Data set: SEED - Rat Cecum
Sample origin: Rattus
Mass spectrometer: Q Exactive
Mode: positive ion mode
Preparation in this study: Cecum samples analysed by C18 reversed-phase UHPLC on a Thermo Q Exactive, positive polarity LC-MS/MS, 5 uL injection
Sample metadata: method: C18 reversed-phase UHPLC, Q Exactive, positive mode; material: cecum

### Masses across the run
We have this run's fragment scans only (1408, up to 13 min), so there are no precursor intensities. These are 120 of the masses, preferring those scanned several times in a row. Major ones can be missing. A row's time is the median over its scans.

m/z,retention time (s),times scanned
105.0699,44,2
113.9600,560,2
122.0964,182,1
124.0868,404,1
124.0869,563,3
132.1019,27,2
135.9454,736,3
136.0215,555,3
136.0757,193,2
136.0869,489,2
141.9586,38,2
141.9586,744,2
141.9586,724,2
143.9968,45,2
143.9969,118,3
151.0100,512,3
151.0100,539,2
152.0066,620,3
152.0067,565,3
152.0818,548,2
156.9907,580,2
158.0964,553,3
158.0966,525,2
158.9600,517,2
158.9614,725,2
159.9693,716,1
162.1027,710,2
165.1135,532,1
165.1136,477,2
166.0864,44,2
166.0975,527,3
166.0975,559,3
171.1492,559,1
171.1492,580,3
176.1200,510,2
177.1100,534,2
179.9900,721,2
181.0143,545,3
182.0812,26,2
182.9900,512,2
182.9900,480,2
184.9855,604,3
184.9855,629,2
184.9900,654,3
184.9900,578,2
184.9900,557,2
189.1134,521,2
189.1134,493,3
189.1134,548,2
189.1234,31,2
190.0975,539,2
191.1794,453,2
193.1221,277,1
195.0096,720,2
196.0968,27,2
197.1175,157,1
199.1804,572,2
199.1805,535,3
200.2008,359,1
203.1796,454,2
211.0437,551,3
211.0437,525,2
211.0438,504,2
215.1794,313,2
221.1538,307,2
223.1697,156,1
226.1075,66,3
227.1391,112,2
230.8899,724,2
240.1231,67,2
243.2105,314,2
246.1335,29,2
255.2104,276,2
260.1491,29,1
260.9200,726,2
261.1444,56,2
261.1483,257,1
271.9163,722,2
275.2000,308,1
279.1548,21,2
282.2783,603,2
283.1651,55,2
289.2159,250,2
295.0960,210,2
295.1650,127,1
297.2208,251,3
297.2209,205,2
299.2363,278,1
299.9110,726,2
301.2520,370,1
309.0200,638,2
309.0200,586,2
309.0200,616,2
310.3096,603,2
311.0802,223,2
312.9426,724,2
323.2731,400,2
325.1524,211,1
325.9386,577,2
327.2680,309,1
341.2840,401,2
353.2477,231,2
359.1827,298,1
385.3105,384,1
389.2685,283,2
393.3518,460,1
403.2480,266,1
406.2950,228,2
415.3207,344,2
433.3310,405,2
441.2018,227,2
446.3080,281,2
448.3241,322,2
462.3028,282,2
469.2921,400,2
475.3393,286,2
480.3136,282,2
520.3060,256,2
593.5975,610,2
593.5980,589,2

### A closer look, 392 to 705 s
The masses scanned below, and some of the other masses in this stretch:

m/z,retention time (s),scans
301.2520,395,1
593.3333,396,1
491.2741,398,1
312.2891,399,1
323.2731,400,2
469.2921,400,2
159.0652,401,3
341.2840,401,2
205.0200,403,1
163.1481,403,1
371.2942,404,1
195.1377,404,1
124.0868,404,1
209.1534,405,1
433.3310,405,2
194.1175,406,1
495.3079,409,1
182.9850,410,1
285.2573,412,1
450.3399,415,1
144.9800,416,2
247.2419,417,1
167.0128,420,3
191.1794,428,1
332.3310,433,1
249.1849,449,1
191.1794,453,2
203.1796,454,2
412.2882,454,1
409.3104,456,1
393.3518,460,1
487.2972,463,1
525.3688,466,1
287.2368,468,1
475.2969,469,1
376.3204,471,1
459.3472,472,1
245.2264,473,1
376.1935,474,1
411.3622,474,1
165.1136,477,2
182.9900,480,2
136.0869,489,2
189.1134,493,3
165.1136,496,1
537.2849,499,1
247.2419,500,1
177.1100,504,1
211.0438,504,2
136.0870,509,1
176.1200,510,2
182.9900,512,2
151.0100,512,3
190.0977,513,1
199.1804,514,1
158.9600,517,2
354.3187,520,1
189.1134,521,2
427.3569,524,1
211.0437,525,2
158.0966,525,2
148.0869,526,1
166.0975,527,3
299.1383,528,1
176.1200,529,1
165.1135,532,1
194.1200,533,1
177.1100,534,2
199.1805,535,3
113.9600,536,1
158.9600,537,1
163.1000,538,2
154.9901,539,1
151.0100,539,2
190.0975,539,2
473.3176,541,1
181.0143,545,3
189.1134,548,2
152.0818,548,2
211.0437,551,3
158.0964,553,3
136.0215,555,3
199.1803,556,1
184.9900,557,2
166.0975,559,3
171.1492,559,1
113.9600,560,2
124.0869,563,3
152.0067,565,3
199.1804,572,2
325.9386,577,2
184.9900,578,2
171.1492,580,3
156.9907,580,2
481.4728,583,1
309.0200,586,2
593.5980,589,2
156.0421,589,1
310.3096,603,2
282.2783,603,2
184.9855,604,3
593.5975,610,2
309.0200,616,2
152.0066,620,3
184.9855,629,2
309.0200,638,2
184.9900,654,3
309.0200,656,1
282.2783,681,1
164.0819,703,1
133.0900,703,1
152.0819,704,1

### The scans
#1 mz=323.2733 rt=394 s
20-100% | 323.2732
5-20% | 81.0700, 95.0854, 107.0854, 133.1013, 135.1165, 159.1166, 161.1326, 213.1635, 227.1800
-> The ion is C24H35+.
Peaks: m/z 81.0700 C6H9+ | m/z 95.0854 C7H11+ | m/z 107.0854 C8H11+ | m/z 133.1013 C10H13+ loss of C14H22 | m/z 135.1165 C10H15+ loss of C14H20 | m/z 159.1166 C12H15+ loss of C12H20 | m/z 161.1326 C12H17+ loss of C12H18 | m/z 213.1635 C16H21+ loss of C8H14 | m/z 227.1800 C17H23+ loss of C7H12 | m/z 323.2732 C24H35+ precursor

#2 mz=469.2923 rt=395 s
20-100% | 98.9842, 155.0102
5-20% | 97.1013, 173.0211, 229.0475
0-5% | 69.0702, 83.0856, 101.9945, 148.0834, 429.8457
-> [M+H]+ of LPG O-16:1, C22H45O8P.
Peaks: m/z 83.0856 C6H11+ | m/z 97.1013 C7H13+ | m/z 98.9842 H4O4P+ | m/z 155.0102 C3H8O5P+ | m/z 173.0211 C3H10O6P+ | m/z 229.0475 C6H14O7P+

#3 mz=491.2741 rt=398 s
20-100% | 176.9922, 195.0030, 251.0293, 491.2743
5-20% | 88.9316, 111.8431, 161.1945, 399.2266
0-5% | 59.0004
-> Appears at about the same time as scan 2, and the two masses fit one molecule, C22H45O8P, as [M+H]+ there and [M+Na]+ here. Tentatively the lipid LPG O-16:1 (C22H45O8P, [M+Na]+).
Peaks: m/z 176.9922 C3H7NaO5P+ | m/z 195.0030 C3H9NaO6P+ | m/z 251.0293 C6H13NaO7P+ | m/z 399.2266 C19H37NaO5P+ loss of C3H8O3 | m/z 491.2743 C22H45NaO8P+ precursor

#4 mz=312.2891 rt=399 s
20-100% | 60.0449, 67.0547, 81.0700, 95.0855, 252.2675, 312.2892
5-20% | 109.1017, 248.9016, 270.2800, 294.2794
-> Tentatively the lipid Cer 19:0;O2 (C19H39NO3, [M+H-H2O]+).
Peaks: m/z 60.0449 C2H6NO+ | m/z 67.0547 C5H7+ | m/z 81.0700 C6H9+ | m/z 95.0855 C7H11+ | m/z 109.1017 C8H13+ | m/z 270.2800 C17H36NO+ loss of C2H2O | m/z 294.2794 C19H36NO+ loss of H2O | m/z 312.2892 C19H38NO2+ precursor

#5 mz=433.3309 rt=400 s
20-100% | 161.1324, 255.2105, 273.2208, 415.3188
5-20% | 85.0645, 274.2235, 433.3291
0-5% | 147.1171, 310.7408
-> The ion is C27H45O4+.
Peaks: m/z 85.0645 C5H9O+ | m/z 147.1171 C11H15+ | m/z 161.1324 C12H17+ | m/z 255.2105 C19H27+ loss of C8H18O4 | m/z 273.2208 C19H29O+ loss of C8H16O3 | m/z 433.3291 C27H45O4+ precursor

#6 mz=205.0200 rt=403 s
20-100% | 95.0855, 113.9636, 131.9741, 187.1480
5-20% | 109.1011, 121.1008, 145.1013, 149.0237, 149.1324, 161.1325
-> Likely iron adduct ion: FeC4H13N4S+.

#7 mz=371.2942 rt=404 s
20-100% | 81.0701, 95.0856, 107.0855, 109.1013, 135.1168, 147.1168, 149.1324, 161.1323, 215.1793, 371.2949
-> [M+H-2H2O]+ of C25H42O4; probably Methyl Deoxycholate, COC(=O)CCC(C)C1CCC2C3CCC4CC(O)CCC4(C)C3CC(O)C12C or a near isomer. Likely class: Steroids and steroid derivatives.
Peaks: m/z 81.0701 C6H9+ | m/z 95.0856 C7H11+ | m/z 107.0855 C8H11+ | m/z 109.1013 C8H13+ | m/z 135.1168 C10H15+ | m/z 147.1168 C11H15+ | m/z 149.1324 C11H17+ | m/z 161.1323 C12H17+ | m/z 215.1793 C16H23+ loss of C9H16O2 | m/z 371.2949 C25H39O2+ precursor
Candidates, with the chance of each: Methyl Deoxycholate, COC(=O)CCC(C)C1CCC2C3CCC4CC(O)CCC4(C)C3CC(O)C12C as [M+H-2H2O]+ 24% | COC(=O)CCC(C)C1CCC2C3C(O)CC4CC(O)CCC4(C)C3CCC12C as [M+H-2H2O]+ 6% | COC(=O)CCC(C)C1CCC2C3CCC4C=CCCC4(C)C3CC(O)C12C as [M+H-H2O]+ 5% | COC(=O)CCC(C)C1CCC2C3CCC4CC(O)CCC4(C)C3C(O)CC12C as [M+H-2H2O]+ 5% | CC(CCC(=O)O)C1(C)CCC2C3C(O)CC4CC(O)CCC4(C)C3CCC21C as [M+H-2H2O]+ 3% | not listed 57%

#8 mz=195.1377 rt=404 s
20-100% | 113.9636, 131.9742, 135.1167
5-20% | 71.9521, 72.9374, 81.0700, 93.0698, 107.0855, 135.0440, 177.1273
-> Ion C12H19O2+, likely [M+H]+ of C12H18O2; structure open. Some main peaks are unassigned, so the spectrum may be mixed.

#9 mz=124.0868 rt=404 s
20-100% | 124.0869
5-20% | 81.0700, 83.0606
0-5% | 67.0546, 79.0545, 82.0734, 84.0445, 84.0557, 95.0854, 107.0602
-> The ion is C6H10N3+.

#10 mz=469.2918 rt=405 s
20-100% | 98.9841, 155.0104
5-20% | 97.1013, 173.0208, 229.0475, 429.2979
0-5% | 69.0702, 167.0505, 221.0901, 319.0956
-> Tentatively the lipid LPG O-16:1 (C22H45O8P, [M+H]+).
Peaks: m/z 69.0702 C5H9+ | m/z 97.1013 C7H13+ | m/z 98.9841 H4O4P+ | m/z 155.0104 C3H8O5P+ | m/z 173.0208 C3H10O6P+ | m/z 229.0475 C6H14O7P+

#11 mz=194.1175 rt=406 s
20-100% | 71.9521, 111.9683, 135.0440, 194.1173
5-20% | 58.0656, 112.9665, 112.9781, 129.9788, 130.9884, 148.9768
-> Ion C11H16NO2+, likely [M]+ of C11H16NO2; structure open.

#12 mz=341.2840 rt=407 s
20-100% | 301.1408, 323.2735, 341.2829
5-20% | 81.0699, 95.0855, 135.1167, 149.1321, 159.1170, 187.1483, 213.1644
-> The ion is C24H37O+.
Peaks: m/z 81.0699 C6H9+ | m/z 95.0855 C7H11+ | m/z 135.1167 C10H15+ | m/z 149.1321 C11H17+ loss of C13H20O | m/z 159.1170 C12H15+ loss of C12H22O | m/z 187.1483 C14H19+ loss of C10H18O | m/z 213.1644 C16H21+ loss of C8H16O | m/z 323.2735 C24H35+ loss of H2O | m/z 341.2829 C24H37O+ precursor
Candidates, with the chance of each: C#CCC(C)C1CCC2C3CC=C4CC(O)CCC4(C)C3CCC12C as [M+H]+ 6% | CC(CCCO)C1CCC2C3C(=O)CC4CC(O)CCC4(C)C3CCC12C as [M+H-2H2O]+ 6% | Lithocholic acid, CC(CCC(=O)O)C1CCC2C3CCC4CC(O)CCC4(C)C3CCC12C as [M+H-2H2O]+ 5% | not listed 83%

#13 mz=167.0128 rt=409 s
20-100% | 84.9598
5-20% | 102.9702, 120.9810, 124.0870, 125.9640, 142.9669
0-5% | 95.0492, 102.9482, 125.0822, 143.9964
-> Reads as inorganic or metal-containing ion.

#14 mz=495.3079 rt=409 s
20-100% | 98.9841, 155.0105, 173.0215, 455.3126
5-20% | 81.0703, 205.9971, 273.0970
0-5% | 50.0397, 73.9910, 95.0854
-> Tentatively the lipid LPG O-18:2 (C24H47O8P, [M+H]+).
Peaks: m/z 81.0703 C6H9+ | m/z 95.0854 C7H11+ | m/z 98.9841 H4O4P+ | m/z 155.0105 C3H8O5P+ | m/z 173.0215 C3H10O6P+

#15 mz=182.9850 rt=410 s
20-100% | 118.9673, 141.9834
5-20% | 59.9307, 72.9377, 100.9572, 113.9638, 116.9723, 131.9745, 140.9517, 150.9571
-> Reads as inorganic or metal-containing ion.

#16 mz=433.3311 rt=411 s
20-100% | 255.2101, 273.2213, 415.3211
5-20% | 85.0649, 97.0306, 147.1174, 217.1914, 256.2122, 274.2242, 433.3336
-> The ion is C27H45O4+.
Peaks: m/z 85.0649 C5H9O+ | m/z 147.1174 C11H15+ | m/z 255.2101 C19H27+ loss of C8H18O4 | m/z 273.2213 C19H29O+ loss of C8H16O3 | m/z 415.3211 C27H43O3+ loss of H2O | m/z 433.3336 C27H45O4+ precursor

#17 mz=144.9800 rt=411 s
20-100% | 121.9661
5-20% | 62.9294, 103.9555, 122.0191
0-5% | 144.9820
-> Reads as inorganic or metal-containing ion. This scan alone may not settle the call.

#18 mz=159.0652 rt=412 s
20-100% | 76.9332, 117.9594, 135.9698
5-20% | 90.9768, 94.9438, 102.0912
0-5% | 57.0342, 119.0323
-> Reads as inorganic or metal-containing ion.

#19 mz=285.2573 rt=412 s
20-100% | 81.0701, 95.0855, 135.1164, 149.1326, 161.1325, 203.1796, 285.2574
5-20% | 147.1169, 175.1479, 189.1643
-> The ion is C21H33+. Likely class: Steroids and steroid derivatives.
Peaks: m/z 81.0701 C6H9+ | m/z 95.0855 C7H11+ loss of C14H22 | m/z 135.1164 C10H15+ loss of C11H18 | m/z 147.1169 C11H15+ loss of C10H18 | m/z 149.1326 C11H17+ loss of C10H16 | m/z 161.1325 C12H17+ loss of C9H16 | m/z 175.1479 C13H19+ loss of C8H14 | m/z 189.1643 C14H21+ loss of C7H12 | m/z 203.1796 C15H23+ loss of C6H10 | m/z 285.2574 C21H33+ precursor
Candidates, with the chance of each: pregnanediol, CC(O)C1CCC2C3CCC4CC(O)CCC4(C)C3CCC12C as [M+H-2H2O]+ 46% | 5alpha-pregnene-3beta-ol, C=CC1CCC2C3CCC4CC(O)CCC4(C)C3CCC12C as [M+H-H2O]+ 4% | not listed 50%

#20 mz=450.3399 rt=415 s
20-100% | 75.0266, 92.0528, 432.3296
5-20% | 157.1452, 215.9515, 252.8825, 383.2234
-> Ion C27H48NO2S+, likely [M+H]+ of C27H47NO2S; structure open. Likely class: Steroids and steroid derivatives.
Peaks: m/z 75.0266 C3H7S+ | m/z 92.0528 C3H10NS+ | m/z 432.3296 C27H46NOS+ loss of H2O
Candidates for C27H47NO2S [M+H]+, with the chance of each: CSCCNC(=O)CCC(C)C1CCC2C3CCC4CC(O)CCC4(C)C3CCC12C (in silico) 21% | not listed 79%

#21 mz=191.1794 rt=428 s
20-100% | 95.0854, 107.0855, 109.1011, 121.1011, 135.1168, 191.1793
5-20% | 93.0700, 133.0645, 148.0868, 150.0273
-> The ion is C14H23+.
Peaks: m/z 93.0700 C7H9+ loss of C7H14 | m/z 95.0854 C7H11+ loss of C7H12 | m/z 107.0855 C8H11+ loss of C6H12 | m/z 109.1011 C8H13+ loss of C6H10 | m/z 121.1011 C9H13+ loss of C5H10 | m/z 135.1168 C10H15+ loss of C4H8 | m/z 191.1793 C14H23+ precursor

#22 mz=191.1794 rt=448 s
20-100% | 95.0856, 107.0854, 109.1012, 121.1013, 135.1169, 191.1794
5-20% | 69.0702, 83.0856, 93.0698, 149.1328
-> The ion is C14H23+.
Peaks: m/z 69.0702 C5H9+ loss of C9H14 | m/z 83.0856 C6H11+ loss of C8H12 | m/z 93.0698 C7H9+ loss of C7H14 | m/z 95.0856 C7H11+ loss of C7H12 | m/z 107.0854 C8H11+ loss of C6H12 | m/z 109.1012 C8H13+ loss of C6H10 | m/z 121.1013 C9H13+ loss of C5H10 | m/z 135.1169 C10H15+ loss of C4H8 | m/z 149.1328 C11H17+ loss of C3H6 | m/z 191.1794 C14H23+ precursor

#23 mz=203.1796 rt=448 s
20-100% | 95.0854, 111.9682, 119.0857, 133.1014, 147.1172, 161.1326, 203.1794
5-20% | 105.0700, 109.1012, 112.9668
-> The ion is C15H23+.
Peaks: m/z 95.0854 C7H11+ loss of C8H12 | m/z 105.0700 C8H9+ loss of C7H14 | m/z 109.1012 C8H13+ loss of C7H10 | m/z 119.0857 C9H11+ loss of C6H12 | m/z 133.1014 C10H13+ loss of C5H10 | m/z 147.1172 C11H15+ loss of C4H8 | m/z 161.1326 C12H17+ loss of C3H6 | m/z 203.1794 C15H23+ precursor

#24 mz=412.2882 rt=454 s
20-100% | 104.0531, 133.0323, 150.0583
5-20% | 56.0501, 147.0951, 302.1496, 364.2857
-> Ion C23H42NO3S+, likely [M+H]+ of C23H41NO3S; structure open. Likely class: Carboxylic acids and derivatives.
Peaks: m/z 56.0501 C3H6N+ | m/z 104.0531 C4H10NS+ | m/z 133.0323 C5H9O2S+ | m/z 150.0583 C5H12NO2S+ | m/z 364.2857 C22H38NO3+ loss of CH4S

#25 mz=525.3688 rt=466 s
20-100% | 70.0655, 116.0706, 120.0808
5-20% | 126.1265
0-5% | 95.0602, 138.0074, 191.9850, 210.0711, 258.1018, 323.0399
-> Tentative composition C32H49N2O4+.
Peaks: m/z 70.0655 C4H8N+ | m/z 95.0602 C5H7N2+ | m/z 116.0706 C5H10NO2+ | m/z 120.0808 C8H10N+

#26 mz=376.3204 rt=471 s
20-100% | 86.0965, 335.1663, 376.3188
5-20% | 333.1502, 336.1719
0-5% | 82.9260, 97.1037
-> Tentative composition C24H42NO2+. This ion alone may not settle the call.
Peaks: m/z 86.0965 C5H12N+ | m/z 376.3188 C24H42NO2+ precursor

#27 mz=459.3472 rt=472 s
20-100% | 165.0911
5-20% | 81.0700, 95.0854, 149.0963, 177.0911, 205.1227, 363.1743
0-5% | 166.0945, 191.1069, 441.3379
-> The ion is C29H47O4+. Likely class: Prenol lipids.
Peaks: m/z 81.0700 C6H9+ | m/z 95.0854 C7H11+ | m/z 149.0963 C10H13O+ | m/z 165.0911 C10H13O2+ | m/z 177.0911 C11H13O2+ | m/z 191.1069 C12H15O2+ | m/z 205.1227 C13H17O2+ | m/z 441.3379 C29H45O3+ loss of H2O

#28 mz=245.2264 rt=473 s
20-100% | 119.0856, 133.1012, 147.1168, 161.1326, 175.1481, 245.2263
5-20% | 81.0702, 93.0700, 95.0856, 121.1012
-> The ion is C18H29+.
Peaks: m/z 81.0702 C6H9+ loss of C12H20 | m/z 93.0700 C7H9+ loss of C11H20 | m/z 95.0856 C7H11+ loss of C11H18 | m/z 119.0856 C9H11+ loss of C9H18 | m/z 121.1012 C9H13+ loss of C9H16 | m/z 133.1012 C10H13+ loss of C8H16 | m/z 147.1168 C11H15+ loss of C7H14 | m/z 161.1326 C12H17+ loss of C6H12 | m/z 175.1481 C13H19+ loss of C5H10 | m/z 245.2263 C18H29+ precursor

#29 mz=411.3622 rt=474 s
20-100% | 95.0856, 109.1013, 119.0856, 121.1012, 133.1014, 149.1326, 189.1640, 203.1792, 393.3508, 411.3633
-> Best formula C29H46O as [M+H]+; not identified further.
Peaks: m/z 95.0856 C7H11+ | m/z 109.1013 C8H13+ | m/z 119.0856 C9H11+ | m/z 121.1012 C9H13+ | m/z 133.1014 C10H13+ | m/z 149.1326 C11H17+ | m/z 189.1640 C14H21+ | m/z 203.1792 C15H23+ | m/z 393.3508 C29H45+ loss of H2O | m/z 411.3633 C29H47O+ precursor

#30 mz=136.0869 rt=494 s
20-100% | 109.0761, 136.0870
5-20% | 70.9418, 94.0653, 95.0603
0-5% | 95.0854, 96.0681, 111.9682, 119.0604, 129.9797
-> The ion is C7H10N3+.
Peaks: m/z 94.0653 C6H8N+ loss of CH2N2 | m/z 95.0603 C5H7N2+ loss of C2H3N | m/z 109.0761 C6H9N2+ loss of HCN | m/z 119.0604 C7H7N2+ loss of NH3 | m/z 136.0870 C7H10N3+ precursor

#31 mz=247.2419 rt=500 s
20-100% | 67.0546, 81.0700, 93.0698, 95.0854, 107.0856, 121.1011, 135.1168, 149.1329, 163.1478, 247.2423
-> The ion is C18H31+.
Peaks: m/z 67.0546 C5H7+ loss of C13H24 | m/z 81.0700 C6H9+ loss of C12H22 | m/z 93.0698 C7H9+ loss of C11H22 | m/z 95.0854 C7H11+ loss of C11H20 | m/z 107.0856 C8H11+ loss of C10H20 | m/z 121.1011 C9H13+ loss of C9H18 | m/z 135.1168 C10H15+ loss of C8H16 | m/z 149.1329 C11H17+ loss of C7H14 | m/z 163.1478 C12H19+ loss of C6H12 | m/z 247.2423 C18H31+ precursor

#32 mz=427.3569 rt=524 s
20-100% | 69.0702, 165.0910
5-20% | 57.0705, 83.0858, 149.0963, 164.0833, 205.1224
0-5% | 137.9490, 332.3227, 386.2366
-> The ion is C29H47O2+. Likely class: Prenol lipids.
Peaks: m/z 57.0705 C4H9+ | m/z 69.0702 C5H9+ | m/z 83.0858 C6H11+ | m/z 149.0963 C10H13O+ | m/z 165.0910 C10H13O2+ | m/z 205.1224 C13H17O2+

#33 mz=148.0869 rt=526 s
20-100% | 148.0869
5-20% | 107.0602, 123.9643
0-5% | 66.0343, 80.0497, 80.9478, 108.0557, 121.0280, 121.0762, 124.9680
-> The ion is C8H10N3+.
Peaks: m/z 66.0343 C4H4N+ loss of C4H6N2 | m/z 80.0497 C5H6N+ loss of C3H4N2 | m/z 107.0602 C6H7N2+ loss of C2H3N | m/z 108.0557 C5H6N3+ loss of C3H4 | m/z 121.0762 C7H9N2+ loss of HCN | m/z 148.0869 C8H10N3+ precursor

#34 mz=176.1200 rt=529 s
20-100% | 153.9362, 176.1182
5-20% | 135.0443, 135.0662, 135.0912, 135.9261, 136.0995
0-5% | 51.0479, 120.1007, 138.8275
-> Unknown.

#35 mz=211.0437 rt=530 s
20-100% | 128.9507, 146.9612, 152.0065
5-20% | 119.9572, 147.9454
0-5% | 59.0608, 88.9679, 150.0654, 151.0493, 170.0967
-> Reads as inorganic or metal-containing ion.

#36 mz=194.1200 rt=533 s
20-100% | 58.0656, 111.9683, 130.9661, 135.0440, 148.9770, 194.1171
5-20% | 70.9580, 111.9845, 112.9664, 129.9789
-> Ion C11H16NO2+, likely [M+H]+ of C11H15NO2; structure open.

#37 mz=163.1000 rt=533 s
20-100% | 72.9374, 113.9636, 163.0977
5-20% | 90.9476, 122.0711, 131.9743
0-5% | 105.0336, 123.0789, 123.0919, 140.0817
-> Unknown.

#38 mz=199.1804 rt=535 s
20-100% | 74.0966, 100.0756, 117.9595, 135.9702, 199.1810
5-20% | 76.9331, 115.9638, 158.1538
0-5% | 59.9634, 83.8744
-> Ion C11H23N2O+, likely [M+H]+ of C11H22N2O; structure open. Likely class: Organic carbonic acids and derivatives.
Peaks: m/z 74.0966 C4H12N+ loss of C7H11NO | m/z 100.0756 C5H10NO+ loss of C6H13N | m/z 158.1538 C9H20NO+ loss of C2H3N | m/z 199.1810 C11H23N2O+ precursor
Candidates for C11H22N2O [M+H]+, with the chance of each: 3-cyclohexyl-1,1-diethylurea, CCN(CC)C(=O)NC1CCCCC1 49% | not listed 51%

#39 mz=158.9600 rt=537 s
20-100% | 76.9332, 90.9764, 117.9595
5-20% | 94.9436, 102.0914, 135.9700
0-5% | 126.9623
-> Reads as inorganic or metal-containing ion.

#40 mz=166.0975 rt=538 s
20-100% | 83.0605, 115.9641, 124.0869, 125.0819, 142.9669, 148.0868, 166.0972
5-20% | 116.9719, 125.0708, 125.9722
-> Ion C8H12N3O+, likely [M+H]+ of C8H11N3O; structure open.

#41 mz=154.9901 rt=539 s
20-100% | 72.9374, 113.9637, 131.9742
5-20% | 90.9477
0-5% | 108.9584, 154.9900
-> Reads as inorganic or metal-containing ion.

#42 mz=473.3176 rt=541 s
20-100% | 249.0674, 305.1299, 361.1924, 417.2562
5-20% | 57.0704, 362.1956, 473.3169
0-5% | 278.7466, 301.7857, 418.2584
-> Ion C29H46O3P+, likely [M+H]+ of C29H45O3P; structure open. Likely class: Benzene and substituted derivatives.
Peaks: m/z 57.0704 C4H9+ | m/z 249.0674 C13H14O3P+ | m/z 305.1299 C17H22O3P+ loss of C12H24 | m/z 361.1924 C21H30O3P+ loss of C8H16 | m/z 417.2562 C25H38O3P+ loss of C4H8 | m/z 473.3169 C29H46O3P+ precursor
Candidates for C29H45O3P [M+H]+, with the chance of each: CC(C)(C)c1ccc(OP(C)(=O)Oc2ccc(C(C)(C)C)cc2C(C)(C)C)c(C(C)(C)C)c1 25% | bis(2,4-ditert-butylphenyl) methyl phosphite, COP(Oc1ccc(C(C)(C)C)cc1C(C)(C)C)Oc1ccc(C(C)(C)C)cc1C(C)(C)C 14% | Cc1cc(C(C)(C)C)c(OP(O)Oc2ccc(C(C)(C)C)cc2C(C)(C)C)c(C(C)(C)C)c1 11% | not listed 50%

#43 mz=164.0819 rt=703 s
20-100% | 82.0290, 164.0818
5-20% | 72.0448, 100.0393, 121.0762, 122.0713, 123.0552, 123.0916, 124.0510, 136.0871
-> The ion is C8H10N3O+.
Peaks: m/z 72.0448 C3H6NO+ loss of C5H4N2 | m/z 82.0290 C4H4NO+ loss of C4H6N2 | m/z 121.0762 C7H9N2+ loss of HNCO | m/z 122.0713 C6H8N3+ loss of C2H2O | m/z 123.0552 C6H7N2O+ loss of C2H3N | m/z 124.0510 C5H6N3O+ loss of C3H4 | m/z 136.0871 C7H10N3+ loss of CO | m/z 164.0818 C8H10N3O+ precursor

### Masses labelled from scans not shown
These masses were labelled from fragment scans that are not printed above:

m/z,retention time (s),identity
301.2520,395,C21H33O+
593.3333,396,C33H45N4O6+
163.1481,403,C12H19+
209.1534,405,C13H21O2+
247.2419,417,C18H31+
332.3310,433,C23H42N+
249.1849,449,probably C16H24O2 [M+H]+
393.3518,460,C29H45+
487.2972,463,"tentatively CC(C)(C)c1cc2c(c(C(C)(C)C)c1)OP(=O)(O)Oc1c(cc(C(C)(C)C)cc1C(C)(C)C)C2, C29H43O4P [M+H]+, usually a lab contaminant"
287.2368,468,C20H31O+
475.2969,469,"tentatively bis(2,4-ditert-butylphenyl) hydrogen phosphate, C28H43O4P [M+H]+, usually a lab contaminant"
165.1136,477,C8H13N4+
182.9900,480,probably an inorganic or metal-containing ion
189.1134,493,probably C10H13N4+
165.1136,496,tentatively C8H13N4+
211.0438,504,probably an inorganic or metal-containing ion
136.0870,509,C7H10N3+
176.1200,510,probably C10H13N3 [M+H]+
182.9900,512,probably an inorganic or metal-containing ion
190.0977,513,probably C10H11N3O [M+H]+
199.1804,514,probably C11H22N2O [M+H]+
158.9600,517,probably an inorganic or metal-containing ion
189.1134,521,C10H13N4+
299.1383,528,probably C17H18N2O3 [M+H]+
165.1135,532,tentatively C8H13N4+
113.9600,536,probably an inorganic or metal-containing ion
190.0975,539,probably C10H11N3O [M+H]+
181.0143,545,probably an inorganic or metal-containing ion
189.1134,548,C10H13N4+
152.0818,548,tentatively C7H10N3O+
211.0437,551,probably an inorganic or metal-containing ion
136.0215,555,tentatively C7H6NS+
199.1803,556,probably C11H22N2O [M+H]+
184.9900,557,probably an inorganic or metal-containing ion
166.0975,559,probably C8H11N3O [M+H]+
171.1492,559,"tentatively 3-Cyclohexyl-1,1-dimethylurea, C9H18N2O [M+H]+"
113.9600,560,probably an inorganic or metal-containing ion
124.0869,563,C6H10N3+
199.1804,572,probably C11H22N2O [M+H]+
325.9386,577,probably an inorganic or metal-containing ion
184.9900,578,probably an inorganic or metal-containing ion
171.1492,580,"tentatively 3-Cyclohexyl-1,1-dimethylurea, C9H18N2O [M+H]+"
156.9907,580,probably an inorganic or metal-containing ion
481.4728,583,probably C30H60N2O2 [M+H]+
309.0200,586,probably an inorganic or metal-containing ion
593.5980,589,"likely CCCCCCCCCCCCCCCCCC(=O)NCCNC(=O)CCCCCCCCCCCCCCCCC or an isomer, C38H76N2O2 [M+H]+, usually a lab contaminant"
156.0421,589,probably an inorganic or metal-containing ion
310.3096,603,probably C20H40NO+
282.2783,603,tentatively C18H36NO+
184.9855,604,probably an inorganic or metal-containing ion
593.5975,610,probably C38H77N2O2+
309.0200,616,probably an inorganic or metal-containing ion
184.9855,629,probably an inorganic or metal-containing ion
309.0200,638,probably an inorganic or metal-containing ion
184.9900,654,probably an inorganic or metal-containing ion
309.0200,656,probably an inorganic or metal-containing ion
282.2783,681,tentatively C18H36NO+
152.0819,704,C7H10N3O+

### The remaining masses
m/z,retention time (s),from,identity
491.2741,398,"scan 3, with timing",probably [M+Na]+ of the molecule that gives 469.2921 (LPG O-16:1)
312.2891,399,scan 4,"tentatively Cer 19:0;O2, C19H39NO3 [M+H-H2O]+"
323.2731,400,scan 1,C24H35+
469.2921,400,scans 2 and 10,"LPG O-16:1, C22H45O8P [M+H]+"
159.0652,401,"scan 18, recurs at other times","probably an inorganic or metal-containing ion (perhaps background, or a peak's tail)"
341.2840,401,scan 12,C24H37O+
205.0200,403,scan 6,probably an iron adduct ion
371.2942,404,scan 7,"likely Methyl Deoxycholate or an isomer, C25H42O4 [M+H-2H2O]+"
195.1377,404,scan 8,probably C12H18O2 [M+H]+ (the spectrum may be mixed)
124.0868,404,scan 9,probably C6H10N3+
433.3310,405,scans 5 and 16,C27H45O4+
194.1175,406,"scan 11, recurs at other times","probably C11H16NO2 [M]+ (perhaps background, or a peak's tail)"
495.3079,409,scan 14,"tentatively LPG O-18:2, C24H47O8P [M+H]+"
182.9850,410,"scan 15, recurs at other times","probably an inorganic or metal-containing ion (perhaps background, or a peak's tail)"
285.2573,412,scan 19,C21H33+
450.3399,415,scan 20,probably C27H47NO2S [M+H]+
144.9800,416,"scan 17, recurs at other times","probably an inorganic or metal-containing ion (perhaps background, or a peak's tail)"
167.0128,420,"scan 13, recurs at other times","probably an inorganic or metal-containing ion (perhaps background, or a peak's tail)"
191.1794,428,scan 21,C14H23+
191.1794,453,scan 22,C14H23+
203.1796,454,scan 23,C15H23+
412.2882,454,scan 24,probably C23H41NO3S [M+H]+
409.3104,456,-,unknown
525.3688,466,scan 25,tentatively C32H49N2O4+
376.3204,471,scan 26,tentatively C24H42NO2+
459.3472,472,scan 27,C29H47O4+
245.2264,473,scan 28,C18H29+
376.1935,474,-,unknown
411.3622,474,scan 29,probably C29H46O [M+H]+
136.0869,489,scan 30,C7H10N3+
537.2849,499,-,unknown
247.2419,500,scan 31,C18H31+
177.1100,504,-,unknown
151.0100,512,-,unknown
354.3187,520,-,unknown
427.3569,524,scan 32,C29H47O2+
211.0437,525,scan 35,probably an inorganic or metal-containing ion
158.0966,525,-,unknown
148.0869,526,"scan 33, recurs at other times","C8H10N3+ (perhaps background, or a peak's tail)"
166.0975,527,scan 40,probably C8H11N3O [M+H]+
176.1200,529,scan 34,unknown
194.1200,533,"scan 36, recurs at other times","probably C11H15NO2 [M+H]+ (perhaps background, or a peak's tail)"
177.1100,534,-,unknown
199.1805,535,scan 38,probably C11H22N2O [M+H]+
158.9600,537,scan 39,probably an inorganic or metal-containing ion
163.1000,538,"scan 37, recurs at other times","unknown (perhaps background, or a peak's tail)"
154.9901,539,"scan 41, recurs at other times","probably an inorganic or metal-containing ion (perhaps background, or a peak's tail)"
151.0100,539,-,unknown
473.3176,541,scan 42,probably C29H45O3P [M+H]+
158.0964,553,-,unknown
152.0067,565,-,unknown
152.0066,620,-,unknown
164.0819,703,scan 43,C8H10N3O+
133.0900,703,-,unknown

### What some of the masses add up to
- At 400 s, 2 masses probably come from one molecule, LPG O-16:1 (C22H45O8P): 469.2921 [M+H]+ and 491.2741 [M+Na]+.